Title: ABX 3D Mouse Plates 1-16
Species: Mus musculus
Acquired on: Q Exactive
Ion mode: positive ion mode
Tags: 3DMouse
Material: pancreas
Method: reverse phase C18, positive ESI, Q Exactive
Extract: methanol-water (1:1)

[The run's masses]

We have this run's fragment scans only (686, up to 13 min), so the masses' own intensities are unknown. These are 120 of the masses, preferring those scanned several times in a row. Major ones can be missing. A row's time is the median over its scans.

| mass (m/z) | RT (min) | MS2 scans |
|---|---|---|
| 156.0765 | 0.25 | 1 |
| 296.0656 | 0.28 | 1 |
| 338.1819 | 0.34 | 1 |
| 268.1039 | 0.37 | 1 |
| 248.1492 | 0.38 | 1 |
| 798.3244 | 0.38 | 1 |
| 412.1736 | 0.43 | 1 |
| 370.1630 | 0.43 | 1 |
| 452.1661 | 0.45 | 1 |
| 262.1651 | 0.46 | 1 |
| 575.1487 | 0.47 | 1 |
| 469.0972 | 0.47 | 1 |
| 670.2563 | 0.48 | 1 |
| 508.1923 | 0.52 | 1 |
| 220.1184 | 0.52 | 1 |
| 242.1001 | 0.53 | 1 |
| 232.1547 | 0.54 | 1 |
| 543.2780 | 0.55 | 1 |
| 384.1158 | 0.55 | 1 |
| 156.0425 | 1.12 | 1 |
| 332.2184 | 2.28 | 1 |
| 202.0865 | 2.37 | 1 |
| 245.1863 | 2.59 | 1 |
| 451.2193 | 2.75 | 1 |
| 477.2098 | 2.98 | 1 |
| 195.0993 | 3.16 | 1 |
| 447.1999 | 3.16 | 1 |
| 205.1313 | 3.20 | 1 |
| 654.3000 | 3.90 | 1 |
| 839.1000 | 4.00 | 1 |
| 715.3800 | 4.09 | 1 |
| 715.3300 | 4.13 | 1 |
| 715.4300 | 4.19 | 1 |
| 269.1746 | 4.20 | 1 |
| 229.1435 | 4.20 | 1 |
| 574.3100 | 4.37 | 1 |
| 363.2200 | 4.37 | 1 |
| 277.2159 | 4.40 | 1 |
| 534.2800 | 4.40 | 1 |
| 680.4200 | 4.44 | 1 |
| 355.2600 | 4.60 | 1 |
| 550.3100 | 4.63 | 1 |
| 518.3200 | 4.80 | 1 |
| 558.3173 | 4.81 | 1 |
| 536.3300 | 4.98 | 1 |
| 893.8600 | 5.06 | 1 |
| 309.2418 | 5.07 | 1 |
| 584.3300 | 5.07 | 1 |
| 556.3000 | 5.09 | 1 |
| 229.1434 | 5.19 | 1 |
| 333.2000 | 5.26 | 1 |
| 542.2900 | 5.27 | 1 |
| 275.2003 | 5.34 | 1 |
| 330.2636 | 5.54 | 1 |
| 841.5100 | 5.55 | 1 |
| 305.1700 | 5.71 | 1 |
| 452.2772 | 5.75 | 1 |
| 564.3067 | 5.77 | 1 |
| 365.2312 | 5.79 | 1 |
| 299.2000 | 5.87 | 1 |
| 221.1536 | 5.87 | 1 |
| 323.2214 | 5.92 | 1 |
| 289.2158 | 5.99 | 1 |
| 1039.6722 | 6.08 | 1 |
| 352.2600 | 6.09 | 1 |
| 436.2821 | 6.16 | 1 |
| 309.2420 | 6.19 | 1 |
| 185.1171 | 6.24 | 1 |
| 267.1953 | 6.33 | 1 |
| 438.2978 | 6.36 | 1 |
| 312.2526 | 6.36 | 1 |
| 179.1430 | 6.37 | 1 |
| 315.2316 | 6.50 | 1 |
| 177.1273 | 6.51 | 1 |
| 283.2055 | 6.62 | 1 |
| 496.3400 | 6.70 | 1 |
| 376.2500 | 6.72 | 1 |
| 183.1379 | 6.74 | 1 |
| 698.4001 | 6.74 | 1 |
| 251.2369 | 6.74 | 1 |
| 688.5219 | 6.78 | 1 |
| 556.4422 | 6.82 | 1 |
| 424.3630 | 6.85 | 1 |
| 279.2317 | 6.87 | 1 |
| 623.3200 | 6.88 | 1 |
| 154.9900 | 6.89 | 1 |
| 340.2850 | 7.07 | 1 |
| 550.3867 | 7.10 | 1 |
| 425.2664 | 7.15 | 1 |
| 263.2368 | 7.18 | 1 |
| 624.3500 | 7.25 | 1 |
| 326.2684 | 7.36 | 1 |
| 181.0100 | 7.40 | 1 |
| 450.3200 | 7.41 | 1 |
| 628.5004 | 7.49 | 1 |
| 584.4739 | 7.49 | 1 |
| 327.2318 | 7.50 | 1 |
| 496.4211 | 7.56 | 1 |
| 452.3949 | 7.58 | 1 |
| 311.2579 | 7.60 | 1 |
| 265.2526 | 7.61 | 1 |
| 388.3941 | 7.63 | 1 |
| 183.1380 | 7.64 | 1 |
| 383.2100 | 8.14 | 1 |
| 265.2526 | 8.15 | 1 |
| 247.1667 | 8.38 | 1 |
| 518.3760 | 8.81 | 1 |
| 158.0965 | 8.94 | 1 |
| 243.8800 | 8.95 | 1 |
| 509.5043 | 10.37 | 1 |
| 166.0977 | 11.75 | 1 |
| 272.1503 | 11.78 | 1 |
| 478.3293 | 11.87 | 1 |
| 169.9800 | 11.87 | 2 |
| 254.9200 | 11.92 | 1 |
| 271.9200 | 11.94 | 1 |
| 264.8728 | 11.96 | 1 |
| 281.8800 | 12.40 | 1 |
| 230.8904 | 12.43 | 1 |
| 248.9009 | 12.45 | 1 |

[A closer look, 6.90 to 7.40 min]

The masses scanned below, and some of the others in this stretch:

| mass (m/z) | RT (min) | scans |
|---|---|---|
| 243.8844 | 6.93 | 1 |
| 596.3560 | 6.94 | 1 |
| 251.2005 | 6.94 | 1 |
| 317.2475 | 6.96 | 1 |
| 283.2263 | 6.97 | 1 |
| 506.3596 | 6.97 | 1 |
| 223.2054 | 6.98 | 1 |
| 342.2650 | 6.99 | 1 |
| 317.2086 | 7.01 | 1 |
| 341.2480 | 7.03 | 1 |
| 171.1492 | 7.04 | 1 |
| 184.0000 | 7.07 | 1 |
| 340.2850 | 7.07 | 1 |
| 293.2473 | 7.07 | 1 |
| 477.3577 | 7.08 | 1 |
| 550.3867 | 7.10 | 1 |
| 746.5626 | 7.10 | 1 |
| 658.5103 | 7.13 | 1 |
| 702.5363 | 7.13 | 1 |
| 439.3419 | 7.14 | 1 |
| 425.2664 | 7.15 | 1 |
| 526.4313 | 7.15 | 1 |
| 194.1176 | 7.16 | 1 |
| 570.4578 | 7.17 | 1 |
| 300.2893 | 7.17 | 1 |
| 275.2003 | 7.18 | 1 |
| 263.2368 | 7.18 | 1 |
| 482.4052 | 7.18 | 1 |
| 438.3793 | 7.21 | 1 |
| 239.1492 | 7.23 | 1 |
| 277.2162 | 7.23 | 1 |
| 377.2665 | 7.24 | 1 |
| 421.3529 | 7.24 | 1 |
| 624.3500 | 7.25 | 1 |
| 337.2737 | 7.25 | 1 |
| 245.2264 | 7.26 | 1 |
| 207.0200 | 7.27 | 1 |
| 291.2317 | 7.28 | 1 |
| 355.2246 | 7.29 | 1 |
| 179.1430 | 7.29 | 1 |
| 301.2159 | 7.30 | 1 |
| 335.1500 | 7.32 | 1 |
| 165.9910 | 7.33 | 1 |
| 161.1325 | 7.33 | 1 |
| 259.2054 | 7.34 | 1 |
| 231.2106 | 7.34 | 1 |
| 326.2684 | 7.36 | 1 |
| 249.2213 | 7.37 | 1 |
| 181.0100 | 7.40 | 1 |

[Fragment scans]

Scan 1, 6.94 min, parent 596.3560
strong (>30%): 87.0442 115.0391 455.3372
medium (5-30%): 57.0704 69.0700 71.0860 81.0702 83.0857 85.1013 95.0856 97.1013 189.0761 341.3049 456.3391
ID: The ion is C28H55NO10P+. Class: Glycerophospholipids.
Peak formulas, by exact mass: 455.3372: C26H47O6+; 341.3049: C21H41O3+; 189.0761: C8H13O5+; 115.0391: C5H7O3+; 97.1013: C7H13+; 95.0856: C7H11+; 87.0442: C4H7O2+; 85.1013: C6H13+; 83.0857: C6H11+; 81.0702: C6H9+; 71.0860: C5H11+; 69.0700: C5H9+; 57.0704: C4H9+

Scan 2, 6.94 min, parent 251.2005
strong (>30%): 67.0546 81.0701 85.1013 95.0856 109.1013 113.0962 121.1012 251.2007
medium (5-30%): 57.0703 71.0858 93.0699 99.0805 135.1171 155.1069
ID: The ion is C16H27O2+.
Peak formulas, by exact mass: 251.2007: C16H27O2+ precursor; 155.1069: C9H15O2+ loss of C7H12; 135.1171: C10H15+; 121.1012: C9H13+; 113.0962: C7H13O+; 109.1013: C8H13+; 99.0805: C6H11O+; 95.0856: C7H11+; 93.0699: C7H9+; 85.1013: C6H13+; 81.0701: C6H9+; 71.0858: C5H11+; 67.0546: C5H7+; 57.0703: C4H9+

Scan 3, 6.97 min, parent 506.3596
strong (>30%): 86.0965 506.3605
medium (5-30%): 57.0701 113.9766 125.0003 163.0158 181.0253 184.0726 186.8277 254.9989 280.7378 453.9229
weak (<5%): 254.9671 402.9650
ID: Tentative composition C26H53NO6P+.
Peak formulas, by exact mass: 506.3605: C26H53NO6P+ precursor; 184.0726: C5H15NO4P+; 181.0253: C5H10O5P+; 163.0158: C5H8O4P+; 125.0003: C2H6O4P+; 86.0965: C5H12N+; 57.0701: C4H9+

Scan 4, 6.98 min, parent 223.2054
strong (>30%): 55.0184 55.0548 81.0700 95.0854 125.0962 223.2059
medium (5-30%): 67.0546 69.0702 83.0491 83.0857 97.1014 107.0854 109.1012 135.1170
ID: Ion C15H27O+, likely [M+H]+ of C15H26O; structure open.
Peak formulas, by exact mass: 223.2059: C15H27O+ precursor; 135.1170: C10H15+ loss of C5H12O; 125.0962: C8H13O+ loss of C7H14; 109.1012: C8H13+; 107.0854: C8H11+; 97.1014: C7H13+; 95.0854: C7H11+; 83.0857: C6H11+; 83.0491: C5H7O+; 81.0700: C6H9+; 69.0702: C5H9+; 67.0546: C5H7+; 55.0548: C4H7+; 55.0184: C3H3O+

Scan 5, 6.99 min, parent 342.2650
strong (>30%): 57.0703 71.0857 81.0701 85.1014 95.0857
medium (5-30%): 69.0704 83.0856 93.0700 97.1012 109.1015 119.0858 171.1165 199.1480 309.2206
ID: Tentative composition C19H36NO4+.
Peak formulas, by exact mass: 171.1165: C13H15+; 119.0858: C9H11+; 109.1015: C8H13+; 97.1012: C7H13+; 95.0857: C7H11+; 93.0700: C7H9+; 85.1014: C6H13+; 83.0856: C6H11+; 81.0701: C6H9+; 71.0857: C5H11+; 69.0704: C5H9+; 57.0703: C4H9+

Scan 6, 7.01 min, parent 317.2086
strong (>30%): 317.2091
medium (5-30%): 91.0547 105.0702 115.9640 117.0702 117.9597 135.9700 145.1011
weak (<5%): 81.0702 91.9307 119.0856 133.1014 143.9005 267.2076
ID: Tentative composition C18H30NaO3+. This ion alone may not settle the call.

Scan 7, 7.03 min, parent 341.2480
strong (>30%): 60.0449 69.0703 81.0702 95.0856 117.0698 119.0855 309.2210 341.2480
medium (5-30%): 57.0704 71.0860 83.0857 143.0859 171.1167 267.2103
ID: Tentatively the lipid FA 22:6;O methyl ester (C23H34O3, [M+H-H2O]+). This scan alone may not settle the call.
Peak formulas, by exact mass: 341.2480: C23H33O2+ precursor; 309.2210: C22H29O+ loss of CH4O; 267.2103: C20H27+ loss of C3H6O2; 171.1167: C13H15+; 143.0859: C11H11+; 119.0855: C9H11+; 117.0698: C9H9+; 95.0856: C7H11+; 83.0857: C6H11+; 81.0702: C6H9+; 71.0860: C5H11+; 69.0703: C5H9+; 57.0704: C4H9+

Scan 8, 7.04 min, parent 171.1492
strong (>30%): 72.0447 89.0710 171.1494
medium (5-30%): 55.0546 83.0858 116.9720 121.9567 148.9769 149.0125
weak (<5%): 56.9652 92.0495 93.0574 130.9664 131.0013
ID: [M+H]+ of C9H18N2O; best candidate, uncertain: 3-Cyclohexyl-1,1-dimethylurea, CN(C)C(=O)NC1CCCCC1.
Chance of each structure for C9H18N2O [M+H]+: 3-Cyclohexyl-1,1-dimethylurea, CN(C)C(=O)NC1CCCCC1 (58%); not listed (42%)
Peak formulas, by exact mass: 171.1494: C9H19N2O+ precursor; 89.0710: C3H9N2O+ loss of C6H10; 83.0858: C6H11+ loss of C3H8N2O; 72.0447: C3H6NO+ loss of C6H13N; 55.0546: C4H7+

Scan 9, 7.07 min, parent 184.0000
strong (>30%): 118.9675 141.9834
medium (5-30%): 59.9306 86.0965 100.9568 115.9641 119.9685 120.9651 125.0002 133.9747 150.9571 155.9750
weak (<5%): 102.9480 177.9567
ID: Reads as inorganic or metal-containing ion.

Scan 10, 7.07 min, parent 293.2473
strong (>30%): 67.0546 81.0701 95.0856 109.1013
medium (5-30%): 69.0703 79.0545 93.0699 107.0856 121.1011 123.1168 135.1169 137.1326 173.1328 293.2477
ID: Tentatively the lipid FA 18:3 methyl ester (C19H32O2, [M+H]+).
Peak formulas, by exact mass: 293.2477: C19H33O2+ precursor; 137.1326: C10H17+; 135.1169: C10H15+; 123.1168: C9H15+; 121.1011: C9H13+; 109.1013: C8H13+; 107.0856: C8H11+; 95.0856: C7H11+; 93.0699: C7H9+; 81.0701: C6H9+; 79.0545: C6H7+; 69.0703: C5H9+; 67.0546: C5H7+

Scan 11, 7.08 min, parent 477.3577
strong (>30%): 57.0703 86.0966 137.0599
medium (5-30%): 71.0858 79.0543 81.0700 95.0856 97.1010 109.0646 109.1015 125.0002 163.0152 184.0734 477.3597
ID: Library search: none. No formula scored well. Low-mass fragments fit 109.1015 C8H13+, 97.1010 C7H13+, 95.0856 C7H11+, 86.0966 C5H12N+, 81.0700 C6H9+, 79.0543 C6H7+, 71.0858 C5H11+, 57.0703 C4H9+.

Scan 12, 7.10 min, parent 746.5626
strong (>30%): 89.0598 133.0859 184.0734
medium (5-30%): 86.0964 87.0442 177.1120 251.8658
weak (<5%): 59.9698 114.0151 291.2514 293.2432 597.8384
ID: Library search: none. No formula scored well. Low-mass fragments fit 133.0859 C6H13O3+, 89.0598 C4H9O2+, 87.0442 C4H7O2+, 86.0964 C5H12N+. Possible markers: 133.0859 (polyethylene glycol unit), 89.0598 (polyethylene glycol unit).

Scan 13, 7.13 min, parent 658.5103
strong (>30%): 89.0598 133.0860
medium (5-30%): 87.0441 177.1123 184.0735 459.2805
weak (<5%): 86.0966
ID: Ion C33H72NO11+, likely [M+NH4]+ of C33H68O11; structure open. Class: Organooxygen compounds.
Chance of each structure for C33H68O11 [M+NH4]+: C13-Alcohol-10-ethoxylate, CCCCCCCCCCCCCOCCOCCOCCOCCOCCOCCOCCOCCOCCOCCO (23%); CCCCCCCCCCCC(C)OCCOCCOCCOCCOCCOCCOCCOCCOCCOCCO (20%); CC(C)CCCCCCCCCCOCCOCCOCCOCCOCCOCCOCCOCCOCCOCCO (5%); not listed (52%)
Peak formulas, by exact mass: 459.2805: C20H43O11+; 177.1123: C8H17O4+; 133.0860: C6H13O3+; 89.0598: C4H9O2+; 87.0441: C4H7O2+

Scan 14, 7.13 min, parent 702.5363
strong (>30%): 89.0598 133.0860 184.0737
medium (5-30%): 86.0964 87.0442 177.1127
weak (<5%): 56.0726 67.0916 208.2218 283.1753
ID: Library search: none. No formula scored well. Low-mass fragments fit 133.0860 C6H13O3+, 89.0598 C4H9O2+, 87.0442 C4H7O2+, 86.0964 C5H12N+. Possible markers: 133.0860 (polyethylene glycol unit), 89.0598 (polyethylene glycol unit).

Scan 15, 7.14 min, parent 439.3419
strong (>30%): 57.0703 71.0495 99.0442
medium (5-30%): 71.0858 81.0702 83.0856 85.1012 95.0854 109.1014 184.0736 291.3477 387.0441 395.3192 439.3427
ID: The ion is C26H47O5+.
Peak formulas, by exact mass: 439.3427: C26H47O5+ precursor; 109.1014: C8H13+; 99.0442: C5H7O2+; 95.0854: C7H11+; 85.1012: C6H13+; 83.0856: C6H11+; 81.0702: C6H9+; 71.0858: C5H11+; 71.0495: C4H7O+; 57.0703: C4H9+

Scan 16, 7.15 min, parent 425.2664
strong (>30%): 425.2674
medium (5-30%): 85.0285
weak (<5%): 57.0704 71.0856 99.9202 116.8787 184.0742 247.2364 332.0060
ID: Tentative composition C20H42O7P+. This scan alone may not settle the call.
Chance of each structure: CCCCCCCCCCCCOCCOCCOCCOCCOP(=O)(O)O as [M+H-H2O]+ (15%); 2-(2-phosphonooxyethoxy)ethyl hexadecanoate, CCCCCCCCCCCCCCCC(=O)OCCOCCOP(=O)(O)O as [M+H]+ (3%); not listed (82%)
Peak formulas, by exact mass: 425.2674: C20H42O7P+ precursor; 85.0285: C4H5O2+; 71.0856: C5H11+; 57.0704: C4H9+

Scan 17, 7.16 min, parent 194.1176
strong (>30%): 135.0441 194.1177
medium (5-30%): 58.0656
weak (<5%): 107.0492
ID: [M]+ of C11H16NO2; best candidate, uncertain: (4-carboxyphenyl)methyl-trimethylazanium, C[N+](C)(C)Cc1ccc(C(=O)O)cc1.
Chance of each structure for C11H16NO2 [M]+: (4-carboxyphenyl)methyl-trimethylazanium, C[N+](C)(C)Cc1ccc(C(=O)O)cc1 (58%); (3-carboxyphenyl)methyl-trimethylazanium, C[N+](C)(C)Cc1cccc(C(=O)O)c1 (6%); not listed (36%)
Peak formulas, by exact mass: 194.1177: C11H16NO2+ precursor; 135.0441: C8H7O2+ loss of C3H9N; 107.0492: C7H7O+ loss of C4H9NO; 58.0656: C3H8N+

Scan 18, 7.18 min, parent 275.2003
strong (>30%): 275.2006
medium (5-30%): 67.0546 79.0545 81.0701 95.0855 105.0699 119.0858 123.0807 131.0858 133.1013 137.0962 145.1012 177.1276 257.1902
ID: The ion is C18H27O2+. Class: Fatty Acyls.
Peak formulas, by exact mass: 275.2006: C18H27O2+ precursor; 257.1902: C18H25O+ loss of H2O; 177.1276: C12H17O+ loss of C6H10O; 145.1012: C11H13+; 137.0962: C9H13O+; 133.1013: C10H13+; 131.0858: C10H11+; 123.0807: C8H11O+; 119.0858: C9H11+; 105.0699: C8H9+; 95.0855: C7H11+; 81.0701: C6H9+; 79.0545: C6H7+; 67.0546: C5H7+

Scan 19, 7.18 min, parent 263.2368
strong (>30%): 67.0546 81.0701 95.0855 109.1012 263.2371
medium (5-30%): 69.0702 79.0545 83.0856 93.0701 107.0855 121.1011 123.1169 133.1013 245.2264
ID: The ion is C18H31O+. Class: Fatty Acyls.
Peak formulas, by exact mass: 263.2371: C18H31O+ precursor; 245.2264: C18H29+ loss of H2O; 133.1013: C10H13+; 123.1169: C9H15+; 121.1011: C9H13+; 109.1012: C8H13+; 107.0855: C8H11+; 95.0855: C7H11+; 93.0701: C7H9+; 83.0856: C6H11+; 81.0701: C6H9+; 79.0545: C6H7+; 69.0702: C5H9+; 67.0546: C5H7+

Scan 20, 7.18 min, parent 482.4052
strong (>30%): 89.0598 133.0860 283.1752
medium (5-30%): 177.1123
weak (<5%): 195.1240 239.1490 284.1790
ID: Ion C25H56NO7+, likely [M+NH4]+ of C25H52O7; structure open. Class: Organooxygen compounds.
Chance of each structure for C25H52O7 [M+NH4]+: CCCCCCCCCCCCCOCCOCCOCCOCCOCCOCCO (27%); CCCCCCCCCCCC(C)OCCOCCOCCOCCOCCOCCO (in silico) (8%); not listed (65%)
Peak formulas, by exact mass: 283.1752: C12H27O7+

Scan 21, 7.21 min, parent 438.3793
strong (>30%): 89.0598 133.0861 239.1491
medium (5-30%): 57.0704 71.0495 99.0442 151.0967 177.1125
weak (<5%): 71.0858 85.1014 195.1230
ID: Ion C23H52NO6+, likely [M+NH4]+ of C23H48O6; structure open. Class: Organooxygen compounds.
Chance of each structure for C23H48O6 [M+NH4]+: 2-[2-[2-[2-(2-tridecoxyethoxy)ethoxy]ethoxy]ethoxy]ethanol, CCCCCCCCCCCCCOCCOCCOCCOCCOCCO (13%); CCCCCCCCCCCC(C)OCCOCCOCCOCCOCCO (in silico) (8%); CCCCCCCC(CCCCC)OCCOCCOCCOCCOCCO (3%); not listed (76%)
Peak formulas, by exact mass: 239.1491: C10H23O6+; 195.1230: C8H19O5+; 151.0967: C6H15O4+; 99.0442: C5H7O2+; 85.1014: C6H13+; 71.0858: C5H11+; 71.0495: C4H7O+; 57.0704: C4H9+

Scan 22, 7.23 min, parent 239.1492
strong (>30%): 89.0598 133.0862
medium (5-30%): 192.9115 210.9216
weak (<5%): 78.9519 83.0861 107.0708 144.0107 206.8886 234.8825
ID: [M+H]+ of C10H22O6, probably pentaethylene glycol, OCCOCCOCCOCCOCCO. Class: Organooxygen compounds.
Chance of each structure for C10H22O6 [M+H]+: pentaethylene glycol, OCCOCCOCCOCCOCCO (87%); not listed (13%)
Peak formulas, by exact mass: 133.0862: C6H13O3+ (piece *CCOCCOCCO); 89.0598: C4H9O2+ (piece *CCOCCO)

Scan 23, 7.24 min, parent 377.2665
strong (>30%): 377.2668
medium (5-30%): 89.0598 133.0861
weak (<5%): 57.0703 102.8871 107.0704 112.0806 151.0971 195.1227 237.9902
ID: Probably MG 18:2, C21H38O4, as [M+Na]+. This ion alone may not settle the call.
Peak formulas, by exact mass: 377.2668: C21H38NaO4+ precursor; 151.0971: C6H15O4+; 107.0704: C4H11O3+; 57.0703: C4H9+

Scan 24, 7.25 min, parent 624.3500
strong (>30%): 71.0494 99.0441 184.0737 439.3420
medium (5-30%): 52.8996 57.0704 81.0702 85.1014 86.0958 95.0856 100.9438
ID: Tentatively the lipid PS 23:1;O (C29H54NO11P, [M+H]+).
Peak formulas, by exact mass: 439.3420: C26H47O5+; 184.0737: C5H15NO4P+; 99.0441: C5H7O2+; 95.0856: C7H11+; 86.0958: C5H12N+; 85.1014: C6H13+; 81.0702: C6H9+; 71.0494: C4H7O+; 57.0704: C4H9+

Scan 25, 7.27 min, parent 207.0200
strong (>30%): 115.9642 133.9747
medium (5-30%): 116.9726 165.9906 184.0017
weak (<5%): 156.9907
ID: Reads as inorganic or metal-containing ion. This scan alone may not settle the call.

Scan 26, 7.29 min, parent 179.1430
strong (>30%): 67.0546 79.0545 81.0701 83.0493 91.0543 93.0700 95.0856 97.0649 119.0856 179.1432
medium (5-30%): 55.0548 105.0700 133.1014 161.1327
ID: The ion is C12H19O+.
Peak formulas, by exact mass: 179.1432: C12H19O+ precursor; 161.1327: C12H17+ loss of H2O; 133.1014: C10H13+ loss of C2H6O; 119.0856: C9H11+ loss of C3H8O; 105.0700: C8H9+ loss of C4H10O; 97.0649: C6H9O+ loss of C6H10; 95.0856: C7H11+ loss of C5H8O; 93.0700: C7H9+ loss of C5H10O; 91.0543: C7H7+ loss of C5H12O; 83.0493: C5H7O+ loss of C7H12; 81.0701: C6H9+ loss of C6H10O; 79.0545: C6H7+; 67.0546: C5H7+; 55.0548: C4H7+

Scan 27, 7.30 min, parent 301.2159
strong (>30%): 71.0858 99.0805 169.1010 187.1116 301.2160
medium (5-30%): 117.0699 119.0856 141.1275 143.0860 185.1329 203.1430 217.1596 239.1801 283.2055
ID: The ion is C20H29O2+.
Peak formulas, by exact mass: 301.2160: C20H29O2+ precursor; 283.2055: C20H27O+ loss of H2O; 239.1801: C18H23+ loss of C2H6O2; 217.1596: C15H21O+ loss of C5H8O; 203.1430: C14H19O+ loss of C6H10O; 187.1116: C13H15O+; 185.1329: C14H17+; 169.1010: C13H13+; 143.0860: C11H11+; 141.1275: C9H17O+; 119.0856: C9H11+; 117.0699: C9H9+; 99.0805: C6H11O+; 71.0858: C5H11+

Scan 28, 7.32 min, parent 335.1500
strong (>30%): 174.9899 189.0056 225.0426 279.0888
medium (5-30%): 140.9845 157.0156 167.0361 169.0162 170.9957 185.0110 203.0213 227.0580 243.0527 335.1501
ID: Likely nickel adduct ion: NiC16H27N3O+. This scan alone may not settle the call.

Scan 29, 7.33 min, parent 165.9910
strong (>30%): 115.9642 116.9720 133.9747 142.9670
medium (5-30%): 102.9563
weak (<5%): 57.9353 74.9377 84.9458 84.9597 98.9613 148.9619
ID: Reads as inorganic or metal-containing ion.

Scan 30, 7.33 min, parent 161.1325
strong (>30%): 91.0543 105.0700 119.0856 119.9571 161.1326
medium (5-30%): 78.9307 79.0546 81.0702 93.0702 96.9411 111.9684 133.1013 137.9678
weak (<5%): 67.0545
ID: The ion is C12H17+.
Chance of each structure for C12H18O [M+H-H2O]+: CC1(C)C2CC=C(C3(O)CC3)C1C2 (6%); 2-ethenyl-6-ethylidenebicyclo[2.2.2]octan-2-ol, C=CC1(O)CC2CCC1C(=CC)C2 (6%); not listed (88%)
Peak formulas, by exact mass: 161.1326: C12H17+ precursor; 133.1013: C10H13+ loss of C2H4; 119.0856: C9H11+ loss of C3H6; 105.0700: C8H9+ loss of C4H8; 93.0702: C7H9+ loss of C5H8; 91.0543: C7H7+ loss of C5H10; 81.0702: C6H9+ loss of C6H8; 79.0546: C6H7+ loss of C6H10; 67.0545: C5H7+ loss of C7H10

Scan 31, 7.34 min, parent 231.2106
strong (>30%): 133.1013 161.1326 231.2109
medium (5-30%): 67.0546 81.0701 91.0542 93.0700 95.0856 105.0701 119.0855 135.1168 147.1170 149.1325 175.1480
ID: The ion is C17H27+.
Peak formulas, by exact mass: 231.2109: C17H27+ precursor; 175.1480: C13H19+ loss of C4H8; 161.1326: C12H17+ loss of C5H10; 149.1325: C11H17+ loss of C6H10; 147.1170: C11H15+ loss of C6H12; 135.1168: C10H15+ loss of C7H12; 133.1013: C10H13+ loss of C7H14; 119.0855: C9H11+; 105.0701: C8H9+; 95.0856: C7H11+; 93.0700: C7H9+; 91.0542: C7H7+; 81.0701: C6H9+; 67.0546: C5H7+

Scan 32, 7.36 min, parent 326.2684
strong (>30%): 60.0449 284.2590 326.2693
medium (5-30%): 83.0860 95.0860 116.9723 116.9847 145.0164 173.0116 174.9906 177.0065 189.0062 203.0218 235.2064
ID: Tentative composition C19H36NO3+. This scan alone may not settle the call.
Peak formulas, by exact mass: 326.2693: C19H36NO3+ precursor; 284.2590: C17H34NO2+ loss of C2H2O; 235.2064: C16H27O+ loss of C3H9NO2; 95.0860: C7H11+; 83.0860: C6H11+; 60.0449: C2H6NO+

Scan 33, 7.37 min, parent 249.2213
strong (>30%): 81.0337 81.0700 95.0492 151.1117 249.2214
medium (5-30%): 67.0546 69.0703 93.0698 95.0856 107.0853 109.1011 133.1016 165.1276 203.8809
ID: The ion is C17H29O+.
Peak formulas, by exact mass: 249.2214: C17H29O+ precursor; 165.1276: C11H17O+ loss of C6H12; 151.1117: C10H15O+ loss of C7H14; 133.1016: C10H13+; 109.1011: C8H13+; 107.0853: C8H11+; 95.0856: C7H11+; 95.0492: C6H7O+; 93.0698: C7H9+; 81.0700: C6H9+; 81.0337: C5H5O+; 69.0703: C5H9+; 67.0546: C5H7+

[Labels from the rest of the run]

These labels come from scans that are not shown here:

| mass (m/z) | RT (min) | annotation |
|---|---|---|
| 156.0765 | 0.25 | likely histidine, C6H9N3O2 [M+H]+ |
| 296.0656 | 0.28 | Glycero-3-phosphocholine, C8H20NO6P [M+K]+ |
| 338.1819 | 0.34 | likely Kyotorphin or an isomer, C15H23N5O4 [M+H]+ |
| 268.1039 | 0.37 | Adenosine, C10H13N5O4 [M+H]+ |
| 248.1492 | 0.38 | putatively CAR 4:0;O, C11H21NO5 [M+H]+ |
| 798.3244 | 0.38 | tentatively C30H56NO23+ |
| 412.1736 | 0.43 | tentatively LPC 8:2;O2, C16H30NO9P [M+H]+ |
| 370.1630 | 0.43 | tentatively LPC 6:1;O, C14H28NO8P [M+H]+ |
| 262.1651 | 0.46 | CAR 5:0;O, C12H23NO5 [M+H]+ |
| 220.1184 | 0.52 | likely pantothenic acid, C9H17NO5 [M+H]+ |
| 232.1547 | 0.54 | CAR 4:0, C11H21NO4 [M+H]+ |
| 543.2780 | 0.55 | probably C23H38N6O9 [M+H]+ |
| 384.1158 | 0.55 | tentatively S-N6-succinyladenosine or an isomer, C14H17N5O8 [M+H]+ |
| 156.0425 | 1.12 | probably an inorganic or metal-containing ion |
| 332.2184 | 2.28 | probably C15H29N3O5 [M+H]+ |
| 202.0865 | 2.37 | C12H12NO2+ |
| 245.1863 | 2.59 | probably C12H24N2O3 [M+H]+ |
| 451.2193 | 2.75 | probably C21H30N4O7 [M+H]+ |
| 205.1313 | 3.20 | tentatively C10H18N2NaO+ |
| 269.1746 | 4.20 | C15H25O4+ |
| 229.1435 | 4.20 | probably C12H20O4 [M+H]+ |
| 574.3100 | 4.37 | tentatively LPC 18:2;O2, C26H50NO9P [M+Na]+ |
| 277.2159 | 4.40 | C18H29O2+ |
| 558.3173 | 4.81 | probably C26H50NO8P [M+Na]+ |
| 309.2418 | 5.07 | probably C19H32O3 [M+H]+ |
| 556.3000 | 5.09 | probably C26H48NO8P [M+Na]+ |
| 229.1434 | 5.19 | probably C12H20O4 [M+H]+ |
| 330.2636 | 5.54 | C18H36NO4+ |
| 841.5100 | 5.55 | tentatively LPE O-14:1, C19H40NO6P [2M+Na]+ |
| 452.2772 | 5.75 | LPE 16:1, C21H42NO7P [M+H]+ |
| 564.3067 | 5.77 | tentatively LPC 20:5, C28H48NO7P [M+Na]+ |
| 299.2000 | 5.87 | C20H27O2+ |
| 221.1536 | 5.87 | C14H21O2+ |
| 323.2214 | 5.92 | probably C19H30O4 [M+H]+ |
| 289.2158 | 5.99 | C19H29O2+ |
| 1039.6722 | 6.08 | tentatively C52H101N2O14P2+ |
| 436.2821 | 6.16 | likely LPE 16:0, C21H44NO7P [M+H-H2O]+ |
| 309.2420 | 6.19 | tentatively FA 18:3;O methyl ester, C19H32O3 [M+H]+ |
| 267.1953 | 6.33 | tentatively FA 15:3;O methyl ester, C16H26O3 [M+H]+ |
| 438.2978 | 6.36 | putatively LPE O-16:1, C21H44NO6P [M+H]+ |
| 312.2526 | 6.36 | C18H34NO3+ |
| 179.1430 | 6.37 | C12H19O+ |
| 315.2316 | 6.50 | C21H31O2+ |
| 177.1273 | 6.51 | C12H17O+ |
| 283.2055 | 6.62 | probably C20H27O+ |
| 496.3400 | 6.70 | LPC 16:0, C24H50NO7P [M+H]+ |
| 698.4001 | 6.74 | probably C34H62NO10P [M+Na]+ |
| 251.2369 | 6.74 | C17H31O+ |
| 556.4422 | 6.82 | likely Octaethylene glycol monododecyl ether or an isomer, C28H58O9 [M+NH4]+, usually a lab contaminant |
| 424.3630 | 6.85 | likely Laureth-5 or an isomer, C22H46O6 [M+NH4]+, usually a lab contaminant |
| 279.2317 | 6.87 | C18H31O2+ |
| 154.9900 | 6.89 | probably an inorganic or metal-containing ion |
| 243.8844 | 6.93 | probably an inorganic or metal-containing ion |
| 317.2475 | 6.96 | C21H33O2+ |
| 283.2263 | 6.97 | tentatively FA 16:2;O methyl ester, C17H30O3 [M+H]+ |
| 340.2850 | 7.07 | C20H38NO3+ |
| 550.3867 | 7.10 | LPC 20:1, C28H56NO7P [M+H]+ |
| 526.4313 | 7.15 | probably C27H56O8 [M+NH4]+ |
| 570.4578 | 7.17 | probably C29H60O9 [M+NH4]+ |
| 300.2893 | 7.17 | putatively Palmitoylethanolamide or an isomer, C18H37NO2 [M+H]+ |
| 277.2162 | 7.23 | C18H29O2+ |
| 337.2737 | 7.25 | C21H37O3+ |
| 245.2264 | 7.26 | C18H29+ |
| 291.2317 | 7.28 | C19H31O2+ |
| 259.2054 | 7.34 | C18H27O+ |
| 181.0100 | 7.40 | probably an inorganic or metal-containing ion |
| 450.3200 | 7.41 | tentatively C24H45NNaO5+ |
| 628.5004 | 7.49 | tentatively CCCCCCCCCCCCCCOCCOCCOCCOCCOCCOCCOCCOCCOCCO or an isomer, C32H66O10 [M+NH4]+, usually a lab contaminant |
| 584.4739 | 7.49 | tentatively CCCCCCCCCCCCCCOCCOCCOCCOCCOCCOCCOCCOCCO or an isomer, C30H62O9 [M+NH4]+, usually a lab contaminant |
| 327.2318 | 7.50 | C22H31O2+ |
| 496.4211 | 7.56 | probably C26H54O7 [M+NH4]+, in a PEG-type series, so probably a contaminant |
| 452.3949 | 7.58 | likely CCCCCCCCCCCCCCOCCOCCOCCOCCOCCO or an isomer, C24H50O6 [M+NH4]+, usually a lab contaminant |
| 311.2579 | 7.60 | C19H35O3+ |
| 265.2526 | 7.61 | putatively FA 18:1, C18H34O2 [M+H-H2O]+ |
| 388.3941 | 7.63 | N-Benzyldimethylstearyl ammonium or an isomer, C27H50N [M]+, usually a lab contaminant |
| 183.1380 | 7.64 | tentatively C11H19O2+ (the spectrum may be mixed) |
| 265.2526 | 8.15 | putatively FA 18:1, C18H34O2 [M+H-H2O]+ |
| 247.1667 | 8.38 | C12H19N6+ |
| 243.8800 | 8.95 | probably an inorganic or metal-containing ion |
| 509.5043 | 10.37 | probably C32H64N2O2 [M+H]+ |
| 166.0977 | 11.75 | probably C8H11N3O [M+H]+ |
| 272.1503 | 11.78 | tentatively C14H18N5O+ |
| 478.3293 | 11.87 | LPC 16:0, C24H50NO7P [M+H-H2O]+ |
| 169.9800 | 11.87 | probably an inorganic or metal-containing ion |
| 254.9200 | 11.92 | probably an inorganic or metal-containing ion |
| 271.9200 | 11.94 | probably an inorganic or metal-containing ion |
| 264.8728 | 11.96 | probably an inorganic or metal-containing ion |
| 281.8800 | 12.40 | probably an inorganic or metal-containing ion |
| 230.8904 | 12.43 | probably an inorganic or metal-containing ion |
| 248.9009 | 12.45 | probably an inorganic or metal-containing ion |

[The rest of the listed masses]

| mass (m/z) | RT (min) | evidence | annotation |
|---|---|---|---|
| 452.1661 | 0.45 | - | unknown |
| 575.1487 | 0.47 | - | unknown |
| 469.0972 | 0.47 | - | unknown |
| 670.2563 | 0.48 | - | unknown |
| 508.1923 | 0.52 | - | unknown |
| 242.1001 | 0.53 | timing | probably [M+Na]+ of the molecule that gives 220.1184 (likely pantothenic acid) |
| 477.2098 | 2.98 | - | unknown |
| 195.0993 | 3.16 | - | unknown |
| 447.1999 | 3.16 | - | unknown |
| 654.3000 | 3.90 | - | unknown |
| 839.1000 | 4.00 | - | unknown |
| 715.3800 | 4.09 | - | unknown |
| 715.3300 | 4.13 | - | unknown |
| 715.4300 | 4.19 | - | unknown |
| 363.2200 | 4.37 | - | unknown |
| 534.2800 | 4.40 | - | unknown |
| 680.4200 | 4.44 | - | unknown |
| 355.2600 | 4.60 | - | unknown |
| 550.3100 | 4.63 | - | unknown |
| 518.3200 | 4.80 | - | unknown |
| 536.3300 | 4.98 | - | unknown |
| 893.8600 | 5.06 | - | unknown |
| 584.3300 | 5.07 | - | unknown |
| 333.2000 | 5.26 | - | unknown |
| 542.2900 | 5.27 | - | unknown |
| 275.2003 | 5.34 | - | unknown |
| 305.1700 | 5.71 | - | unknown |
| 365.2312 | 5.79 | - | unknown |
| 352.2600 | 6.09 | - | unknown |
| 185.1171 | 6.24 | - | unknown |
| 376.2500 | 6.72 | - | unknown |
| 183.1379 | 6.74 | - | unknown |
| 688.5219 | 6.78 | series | likely a PEG-type polymer or detergent, in a series with steps of C2H4O |
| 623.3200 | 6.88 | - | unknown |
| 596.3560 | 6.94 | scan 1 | C28H55NO10P+ |
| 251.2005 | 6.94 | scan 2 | C16H27O2+ |
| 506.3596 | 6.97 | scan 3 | tentatively C26H53NO6P+ |
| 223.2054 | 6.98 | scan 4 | probably C15H26O [M+H]+ |
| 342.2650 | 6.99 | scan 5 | tentatively C19H36NO4+ |
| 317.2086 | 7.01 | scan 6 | tentatively C18H30NaO3+ |
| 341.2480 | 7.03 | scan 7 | tentatively FA 22:6;O methyl ester, C23H34O3 [M+H-H2O]+ |
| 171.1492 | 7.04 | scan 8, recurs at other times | tentatively 3-Cyclohexyl-1,1-dimethylurea, C9H18N2O [M+H]+ (perhaps background, or a peak's tail) |
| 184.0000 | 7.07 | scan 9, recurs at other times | probably an inorganic or metal-containing ion (perhaps background, or a peak's tail) |
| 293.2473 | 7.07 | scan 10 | tentatively FA 18:3 methyl ester, C19H32O2 [M+H]+ |
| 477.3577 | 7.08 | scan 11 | unknown |
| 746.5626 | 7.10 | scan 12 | unknown |
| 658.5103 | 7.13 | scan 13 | probably C33H68O11 [M+NH4]+ |
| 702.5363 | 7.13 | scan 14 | unknown |
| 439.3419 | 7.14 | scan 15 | C26H47O5+ |
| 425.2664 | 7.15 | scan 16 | tentatively C20H42O7P+ |
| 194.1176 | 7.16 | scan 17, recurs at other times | tentatively (4-carboxyphenyl)methyl-trimethylazanium, C11H16NO2 [M]+, usually a lab contaminant (perhaps background, or a peak's tail) |
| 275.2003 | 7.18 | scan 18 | C18H27O2+ |
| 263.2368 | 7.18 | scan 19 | C18H31O+ |
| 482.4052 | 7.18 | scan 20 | probably C25H52O7 [M+NH4]+ |
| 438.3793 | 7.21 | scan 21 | probably C23H48O6 [M+NH4]+ |
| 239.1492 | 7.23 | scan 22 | likely pentaethylene glycol, C10H22O6 [M+H]+, usually a lab contaminant |
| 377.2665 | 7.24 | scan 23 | likely MG 18:2, C21H38O4 [M+Na]+ |
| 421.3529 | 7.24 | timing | probably [M+H]+ of the molecule that gives 438.3793 (C23H48O6) |
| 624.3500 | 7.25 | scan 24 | tentatively PS 23:1;O, C29H54NO11P [M+H]+ |
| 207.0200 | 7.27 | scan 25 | probably an inorganic or metal-containing ion |
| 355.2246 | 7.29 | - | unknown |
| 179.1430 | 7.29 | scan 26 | C12H19O+ |
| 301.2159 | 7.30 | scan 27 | C20H29O2+ |
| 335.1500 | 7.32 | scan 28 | probably a nickel adduct ion |
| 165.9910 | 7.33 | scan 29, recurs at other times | probably an inorganic or metal-containing ion (perhaps background, or a peak's tail) |
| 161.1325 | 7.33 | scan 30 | C12H17+ |
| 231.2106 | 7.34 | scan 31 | C17H27+ |
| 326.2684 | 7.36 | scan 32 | tentatively C19H36NO3+ |
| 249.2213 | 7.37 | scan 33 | C17H29O+ |
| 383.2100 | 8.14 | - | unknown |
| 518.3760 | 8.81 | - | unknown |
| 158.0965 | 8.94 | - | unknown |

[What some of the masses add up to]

- At 0.52 min, 2 masses probably come from one molecule, likely pantothenic acid (C9H17NO5): 220.1184 [M+H]+ and 242.1001 [M+Na]+.
- At 7.21 min, 2 masses probably come from one molecule, C23H48O6: 438.3793 [M+NH4]+ and 421.3529 [M+H]+.